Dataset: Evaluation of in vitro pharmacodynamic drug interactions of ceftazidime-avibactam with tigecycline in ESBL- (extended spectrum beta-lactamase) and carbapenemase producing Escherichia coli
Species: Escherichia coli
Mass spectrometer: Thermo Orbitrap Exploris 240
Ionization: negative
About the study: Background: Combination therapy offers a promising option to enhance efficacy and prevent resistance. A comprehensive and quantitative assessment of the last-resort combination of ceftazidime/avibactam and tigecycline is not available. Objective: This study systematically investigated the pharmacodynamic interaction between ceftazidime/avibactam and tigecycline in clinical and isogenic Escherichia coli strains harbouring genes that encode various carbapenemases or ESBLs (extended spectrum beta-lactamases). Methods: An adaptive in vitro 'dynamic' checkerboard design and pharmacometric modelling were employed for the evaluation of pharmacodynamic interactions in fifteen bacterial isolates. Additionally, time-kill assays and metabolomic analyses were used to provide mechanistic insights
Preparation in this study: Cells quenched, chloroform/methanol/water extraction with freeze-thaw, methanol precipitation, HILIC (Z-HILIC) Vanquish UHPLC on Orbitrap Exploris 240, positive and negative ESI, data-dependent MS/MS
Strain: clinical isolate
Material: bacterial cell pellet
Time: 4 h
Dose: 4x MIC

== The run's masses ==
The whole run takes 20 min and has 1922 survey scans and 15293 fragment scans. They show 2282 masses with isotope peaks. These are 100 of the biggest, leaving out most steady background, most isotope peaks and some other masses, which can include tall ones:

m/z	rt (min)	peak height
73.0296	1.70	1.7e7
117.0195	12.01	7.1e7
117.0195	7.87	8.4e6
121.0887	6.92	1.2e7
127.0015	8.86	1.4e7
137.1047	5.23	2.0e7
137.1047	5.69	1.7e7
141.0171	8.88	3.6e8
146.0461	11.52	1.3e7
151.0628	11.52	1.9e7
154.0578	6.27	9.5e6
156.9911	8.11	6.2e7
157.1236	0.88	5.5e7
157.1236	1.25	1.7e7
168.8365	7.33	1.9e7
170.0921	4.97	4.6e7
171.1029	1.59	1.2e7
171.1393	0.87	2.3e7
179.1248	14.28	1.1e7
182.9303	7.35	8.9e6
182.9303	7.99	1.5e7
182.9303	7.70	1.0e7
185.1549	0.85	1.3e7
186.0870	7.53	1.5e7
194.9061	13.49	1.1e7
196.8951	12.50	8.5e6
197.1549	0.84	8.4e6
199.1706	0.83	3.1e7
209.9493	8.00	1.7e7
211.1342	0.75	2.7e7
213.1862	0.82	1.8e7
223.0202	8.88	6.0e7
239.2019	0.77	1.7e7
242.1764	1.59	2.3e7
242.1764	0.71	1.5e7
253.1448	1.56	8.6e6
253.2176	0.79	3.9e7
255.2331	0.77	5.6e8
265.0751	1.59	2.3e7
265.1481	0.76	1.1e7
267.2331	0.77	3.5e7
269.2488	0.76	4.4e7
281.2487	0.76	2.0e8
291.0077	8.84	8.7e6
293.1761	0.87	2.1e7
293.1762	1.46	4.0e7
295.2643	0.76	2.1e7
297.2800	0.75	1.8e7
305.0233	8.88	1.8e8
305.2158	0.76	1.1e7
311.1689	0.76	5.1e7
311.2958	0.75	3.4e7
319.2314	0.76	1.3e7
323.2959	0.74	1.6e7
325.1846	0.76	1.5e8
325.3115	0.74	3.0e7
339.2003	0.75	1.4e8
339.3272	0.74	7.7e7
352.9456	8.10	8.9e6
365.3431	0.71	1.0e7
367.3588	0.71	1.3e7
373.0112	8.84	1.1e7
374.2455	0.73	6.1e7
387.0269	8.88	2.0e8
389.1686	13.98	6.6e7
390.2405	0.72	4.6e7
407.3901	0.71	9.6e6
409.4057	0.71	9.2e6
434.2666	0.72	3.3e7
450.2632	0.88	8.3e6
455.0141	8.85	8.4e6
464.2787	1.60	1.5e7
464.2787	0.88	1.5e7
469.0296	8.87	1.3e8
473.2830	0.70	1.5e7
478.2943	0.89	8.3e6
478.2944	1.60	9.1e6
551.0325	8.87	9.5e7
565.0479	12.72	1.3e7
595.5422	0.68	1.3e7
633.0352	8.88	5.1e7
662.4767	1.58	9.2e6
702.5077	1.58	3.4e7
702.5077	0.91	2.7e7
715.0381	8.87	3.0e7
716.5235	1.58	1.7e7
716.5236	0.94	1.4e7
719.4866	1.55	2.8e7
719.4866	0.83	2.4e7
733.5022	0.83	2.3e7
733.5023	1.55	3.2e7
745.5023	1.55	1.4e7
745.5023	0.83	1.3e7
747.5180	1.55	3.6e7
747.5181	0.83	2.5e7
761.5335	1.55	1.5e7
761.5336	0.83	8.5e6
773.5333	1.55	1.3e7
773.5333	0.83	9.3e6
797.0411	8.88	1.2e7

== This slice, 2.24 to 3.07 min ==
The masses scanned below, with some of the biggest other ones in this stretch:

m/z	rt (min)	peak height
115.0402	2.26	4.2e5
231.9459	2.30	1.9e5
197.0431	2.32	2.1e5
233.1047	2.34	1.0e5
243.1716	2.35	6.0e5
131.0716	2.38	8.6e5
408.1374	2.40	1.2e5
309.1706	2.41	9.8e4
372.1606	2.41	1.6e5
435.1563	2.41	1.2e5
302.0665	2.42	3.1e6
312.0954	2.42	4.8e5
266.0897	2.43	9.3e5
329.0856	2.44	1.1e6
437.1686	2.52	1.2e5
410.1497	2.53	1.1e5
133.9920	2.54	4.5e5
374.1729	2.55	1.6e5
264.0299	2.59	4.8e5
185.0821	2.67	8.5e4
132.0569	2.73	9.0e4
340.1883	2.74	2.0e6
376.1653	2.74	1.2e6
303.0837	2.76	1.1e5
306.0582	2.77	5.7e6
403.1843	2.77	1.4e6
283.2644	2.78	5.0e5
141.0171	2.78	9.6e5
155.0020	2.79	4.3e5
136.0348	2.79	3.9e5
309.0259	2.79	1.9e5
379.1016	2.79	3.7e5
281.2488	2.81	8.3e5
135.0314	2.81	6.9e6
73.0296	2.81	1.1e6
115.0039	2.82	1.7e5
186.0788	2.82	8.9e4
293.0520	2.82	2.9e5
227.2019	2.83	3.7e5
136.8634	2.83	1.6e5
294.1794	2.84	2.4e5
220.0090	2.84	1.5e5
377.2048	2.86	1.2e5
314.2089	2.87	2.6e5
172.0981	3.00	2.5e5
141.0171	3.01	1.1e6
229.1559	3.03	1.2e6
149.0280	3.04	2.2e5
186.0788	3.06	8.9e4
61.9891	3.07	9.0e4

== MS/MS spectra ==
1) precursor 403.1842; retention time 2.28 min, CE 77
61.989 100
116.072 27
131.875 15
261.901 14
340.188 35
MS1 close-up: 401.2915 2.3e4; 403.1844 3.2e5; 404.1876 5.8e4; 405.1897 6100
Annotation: Candidate ion formulas, none certain: C16H27N4O8- 0.46. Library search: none.

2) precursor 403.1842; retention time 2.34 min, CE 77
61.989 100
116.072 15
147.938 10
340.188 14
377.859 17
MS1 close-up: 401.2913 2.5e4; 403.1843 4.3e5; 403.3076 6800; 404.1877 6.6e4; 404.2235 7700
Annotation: Candidate ion formulas, none certain: C16H27N4O8- 0.29. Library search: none.

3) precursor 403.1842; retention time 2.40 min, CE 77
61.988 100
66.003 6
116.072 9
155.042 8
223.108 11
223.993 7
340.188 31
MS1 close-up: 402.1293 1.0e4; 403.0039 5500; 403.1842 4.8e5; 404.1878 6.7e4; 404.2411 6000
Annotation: Candidate ion formulas, none certain: C16H27N4O8- 0.54. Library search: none.

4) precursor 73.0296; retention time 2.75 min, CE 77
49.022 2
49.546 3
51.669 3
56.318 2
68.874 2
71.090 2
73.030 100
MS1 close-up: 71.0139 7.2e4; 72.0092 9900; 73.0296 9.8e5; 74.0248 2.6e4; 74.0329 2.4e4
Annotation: Tentative composition C3H5O2-. A better scan would help confirm this.

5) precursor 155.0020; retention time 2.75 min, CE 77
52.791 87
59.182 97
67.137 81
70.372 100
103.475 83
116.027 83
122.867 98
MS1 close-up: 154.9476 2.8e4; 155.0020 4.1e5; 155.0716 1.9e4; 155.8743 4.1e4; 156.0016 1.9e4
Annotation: Tentative composition C3H7O5S-. A better scan would help confirm this. Much of the strong signal is not assigned to this ion.

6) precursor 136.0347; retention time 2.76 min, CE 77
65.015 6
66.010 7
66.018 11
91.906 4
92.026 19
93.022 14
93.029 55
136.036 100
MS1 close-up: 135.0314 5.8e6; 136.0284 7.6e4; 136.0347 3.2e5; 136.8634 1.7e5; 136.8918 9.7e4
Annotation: Ion formula C5H3N4O-; adduct and structure open. The selected precursor is its M+1 isotope peak.

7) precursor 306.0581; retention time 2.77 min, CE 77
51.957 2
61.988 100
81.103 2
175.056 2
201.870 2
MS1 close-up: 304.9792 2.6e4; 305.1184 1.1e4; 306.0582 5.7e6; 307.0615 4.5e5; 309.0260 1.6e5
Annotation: Candidate ion formulas, none certain: C9H12N3O9- 0.73. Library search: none.

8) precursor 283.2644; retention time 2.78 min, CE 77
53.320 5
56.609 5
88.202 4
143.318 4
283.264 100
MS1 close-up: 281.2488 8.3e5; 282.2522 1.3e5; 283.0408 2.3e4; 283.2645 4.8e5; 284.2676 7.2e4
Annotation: Ion formula C18H35O2-; adduct and structure open. A better scan would help confirm this.

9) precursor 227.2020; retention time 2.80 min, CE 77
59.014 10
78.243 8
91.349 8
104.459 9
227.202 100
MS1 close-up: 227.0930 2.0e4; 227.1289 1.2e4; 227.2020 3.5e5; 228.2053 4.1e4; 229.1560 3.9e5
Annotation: Tentative composition C14H27O2-. A better scan would help confirm this.

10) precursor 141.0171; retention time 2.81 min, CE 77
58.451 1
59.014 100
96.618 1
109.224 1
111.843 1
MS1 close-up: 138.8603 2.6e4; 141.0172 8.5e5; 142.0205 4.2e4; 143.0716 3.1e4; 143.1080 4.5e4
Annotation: Tentative composition C4H6NaO4-. Another ion of the same compound would help confirm this. Estimated probability 0.85.
Peak formulas, by exact mass:
  59.014: C2H3O2- (loss of C2H3NaO2)

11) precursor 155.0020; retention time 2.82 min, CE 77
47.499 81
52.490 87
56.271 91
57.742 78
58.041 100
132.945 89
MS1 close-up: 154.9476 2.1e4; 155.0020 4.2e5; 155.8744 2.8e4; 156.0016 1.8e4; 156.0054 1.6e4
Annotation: Tentative composition C3H7O5S-. Another ion of the same compound would help confirm this. Much of the strong signal is not assigned to this ion.

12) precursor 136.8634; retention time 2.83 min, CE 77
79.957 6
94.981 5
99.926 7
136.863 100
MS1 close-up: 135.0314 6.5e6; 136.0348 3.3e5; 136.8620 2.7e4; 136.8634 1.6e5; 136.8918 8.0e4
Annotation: Reads as inorganic or metal-containing ion. A better scan would help confirm this. Estimated probability 0.78. The spectrum may be mixed.

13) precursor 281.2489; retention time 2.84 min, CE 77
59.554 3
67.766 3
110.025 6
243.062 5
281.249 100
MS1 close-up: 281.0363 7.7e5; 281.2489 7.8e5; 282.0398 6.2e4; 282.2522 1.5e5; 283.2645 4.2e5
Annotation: Tentative composition C18H33O2-. May be an in-source fragment. The spectrum may be mixed.

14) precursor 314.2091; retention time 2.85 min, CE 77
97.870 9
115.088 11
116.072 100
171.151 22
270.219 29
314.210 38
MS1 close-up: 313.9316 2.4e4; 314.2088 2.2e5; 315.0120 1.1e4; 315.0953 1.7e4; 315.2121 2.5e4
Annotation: [M-H]- of C15H29N3O4; probably CC(C)C(N)C(=O)NC(C(=O)NC(C(=O)O)C(C)C)C(C)C or a near isomer. Estimated probability 0.71.
Peak formulas, by exact mass:
  115.088: C5H11N2O- (loss of C10H17NO3)
  116.072: C5H10NO2- (loss of C10H18N2O2)
  171.151: C9H19N2O- (loss of C6H9NO3)
  270.219: C14H28N3O2- (loss of CO2)
  314.210: C15H28N3O4- (precursor)

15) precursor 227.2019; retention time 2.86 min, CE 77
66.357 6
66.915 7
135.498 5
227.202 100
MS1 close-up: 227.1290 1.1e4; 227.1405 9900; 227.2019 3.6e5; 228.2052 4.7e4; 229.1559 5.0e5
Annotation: Ion formula C14H27O2-; adduct and structure open. A better scan would help confirm this.

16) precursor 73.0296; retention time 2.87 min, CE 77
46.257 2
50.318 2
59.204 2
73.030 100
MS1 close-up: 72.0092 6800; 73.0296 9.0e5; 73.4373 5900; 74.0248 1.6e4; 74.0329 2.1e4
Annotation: Ion formula C3H5O2-; adduct and structure open. A better scan would help confirm this.

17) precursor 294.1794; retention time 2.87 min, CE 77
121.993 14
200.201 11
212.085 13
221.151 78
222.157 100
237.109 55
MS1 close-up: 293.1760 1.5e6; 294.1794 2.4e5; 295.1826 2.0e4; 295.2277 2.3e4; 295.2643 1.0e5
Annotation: Ion formula C17H25O4-; adduct and structure open. The selected precursor is its M+1 isotope peak.

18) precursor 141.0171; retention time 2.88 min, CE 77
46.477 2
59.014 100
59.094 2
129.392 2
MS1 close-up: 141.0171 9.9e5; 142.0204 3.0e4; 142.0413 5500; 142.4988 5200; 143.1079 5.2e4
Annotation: Ion formula C4H6NaO4-; adduct and structure open. Another ion of the same compound would help confirm this. Estimated probability 0.90.
Peak formulas, by exact mass:
  59.014: C2H3O2- (loss of C2H3NaO2)

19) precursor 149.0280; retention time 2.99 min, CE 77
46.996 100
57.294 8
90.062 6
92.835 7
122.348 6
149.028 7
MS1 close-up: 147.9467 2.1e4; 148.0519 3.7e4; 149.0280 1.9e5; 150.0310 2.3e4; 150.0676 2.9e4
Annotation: [M-H]- of C5H10O3S; probably 2-hydroxy-4-(methylthio)butanoate, CSCCC(O)C(=O)O or a near isomer. A better scan would help confirm this. Estimated probability 0.79.
Peak formulas, by exact mass:
  46.996: CH3S- (loss of C4H6O3)
  149.028: C5H9O3S- (precursor)
Chance of each structure for C5H10O3S [M-H]-:
  2-hydroxy-4-(methylthio)butanoate, CSCCC(O)C(=O)O 42%
  not listed 58%

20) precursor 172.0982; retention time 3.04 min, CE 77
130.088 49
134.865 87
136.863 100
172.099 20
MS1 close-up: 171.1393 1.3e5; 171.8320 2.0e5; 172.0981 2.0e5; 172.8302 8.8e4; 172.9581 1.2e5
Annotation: Likely formula C8H15NO3 ([M-H]-, ion C8H14NO3-). Much of the strong signal is not assigned to this ion. The spectrum may be mixed.

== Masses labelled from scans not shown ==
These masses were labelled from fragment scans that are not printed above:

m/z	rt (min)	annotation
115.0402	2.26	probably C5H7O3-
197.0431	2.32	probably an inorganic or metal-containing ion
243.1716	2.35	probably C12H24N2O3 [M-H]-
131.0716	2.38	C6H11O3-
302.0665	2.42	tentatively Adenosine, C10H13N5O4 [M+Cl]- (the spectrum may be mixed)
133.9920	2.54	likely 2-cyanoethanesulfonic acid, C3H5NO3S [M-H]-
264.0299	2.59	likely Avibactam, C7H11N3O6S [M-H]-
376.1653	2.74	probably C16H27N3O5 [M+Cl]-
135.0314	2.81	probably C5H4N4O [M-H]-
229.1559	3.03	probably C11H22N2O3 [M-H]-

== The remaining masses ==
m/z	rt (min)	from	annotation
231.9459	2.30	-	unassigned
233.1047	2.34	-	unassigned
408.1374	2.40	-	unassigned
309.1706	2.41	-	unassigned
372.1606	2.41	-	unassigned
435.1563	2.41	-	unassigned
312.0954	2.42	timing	probably [M+HCOO]- of the molecule that gives 302.0665 (tentatively Adenosine)
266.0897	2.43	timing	probably [M-H]- of the molecule that gives 302.0665 (tentatively Adenosine)
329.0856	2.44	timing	probably [M+NO3]- of the molecule that gives 302.0665 (tentatively Adenosine)
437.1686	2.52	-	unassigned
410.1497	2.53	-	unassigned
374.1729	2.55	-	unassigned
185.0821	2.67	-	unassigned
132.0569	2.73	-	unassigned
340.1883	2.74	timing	probably [M-H]- of the molecule that gives 376.1653 (C16H27N3O5)
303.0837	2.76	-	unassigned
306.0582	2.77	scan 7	unassigned
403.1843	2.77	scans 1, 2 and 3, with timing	probably [M+NO3]- of the molecule that gives 376.1653 (C16H27N3O5)
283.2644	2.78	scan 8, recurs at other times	probably C18H35O2- (perhaps background, or a peak's tail)
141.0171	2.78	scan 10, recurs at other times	tentatively C4H6NaO4- (perhaps background, or a peak's tail)
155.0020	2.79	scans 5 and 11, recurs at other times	tentatively C3H7O5S- (the spectrum may be mixed) (perhaps background, or a peak's tail)
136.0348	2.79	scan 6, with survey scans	probably an isotope peak of 135.0314
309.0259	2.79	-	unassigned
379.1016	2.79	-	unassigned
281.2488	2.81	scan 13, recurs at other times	tentatively C18H33O2- (the spectrum may be mixed) (perhaps background, or a peak's tail)
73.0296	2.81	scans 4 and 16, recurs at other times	tentatively C3H5O2- (perhaps background, or a peak's tail)
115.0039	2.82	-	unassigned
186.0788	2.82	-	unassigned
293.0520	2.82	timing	probably [2M+Na-2H]- of the molecule that gives 135.0314 (C5H4N4O)
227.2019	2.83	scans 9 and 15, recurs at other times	tentatively C14H27O2- (perhaps background, or a peak's tail)
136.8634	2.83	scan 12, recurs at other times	probably an inorganic or metal-containing ion (perhaps background, or a peak's tail)
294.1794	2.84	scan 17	perhaps an isotope peak of C17H25O4-
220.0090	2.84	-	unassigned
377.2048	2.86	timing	probably [M+NO3]- of the molecule that gives 314.2089 (likely CC(C)C(N)C(=O)NC(C(=O)NC(C(=O)O)C(C)C)C(C)C or an isomer)
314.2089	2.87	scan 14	likely CC(C)C(N)C(=O)NC(C(=O)NC(C(=O)O)C(C)C)C(C)C or an isomer, C15H29N3O4 [M-H]-
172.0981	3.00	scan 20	probably C8H15NO3 [M-H]- (the spectrum may be mixed)
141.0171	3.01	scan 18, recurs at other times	probably C4H6NaO4- (perhaps background, or a peak's tail)
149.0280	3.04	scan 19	likely 2-hydroxy-4-(methylthio)butanoate or an isomer, C5H10O3S [M-H]-
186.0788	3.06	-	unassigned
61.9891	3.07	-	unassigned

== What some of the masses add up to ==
- At 2.42 min, 4 masses probably come from one molecule, tentatively Adenosine (C10H13N5O4): 302.0665 [M+Cl]-, 266.0897 [M-H]-, 312.0954 [M+HCOO]- and 329.0856 [M+NO3]-.
- At 2.74 min, 3 masses probably come from one molecule, C16H27N3O5: 376.1653 [M+Cl]-, 340.1883 [M-H]- and 403.1843 [M+NO3]-.
- At 2.81 min, 2 masses probably come from one molecule, C5H4N4O: 135.0314 [M-H]- and 293.0520 [2M+Na-2H]-.
- At 2.87 min, 2 masses probably come from one molecule, likely CC(C)C(N)C(=O)NC(C(=O)NC(C(=O)O)C(C)C)C(C)C or an isomer (C15H29N3O4): 314.2089 [M-H]- and 377.2048 [M+NO3]-.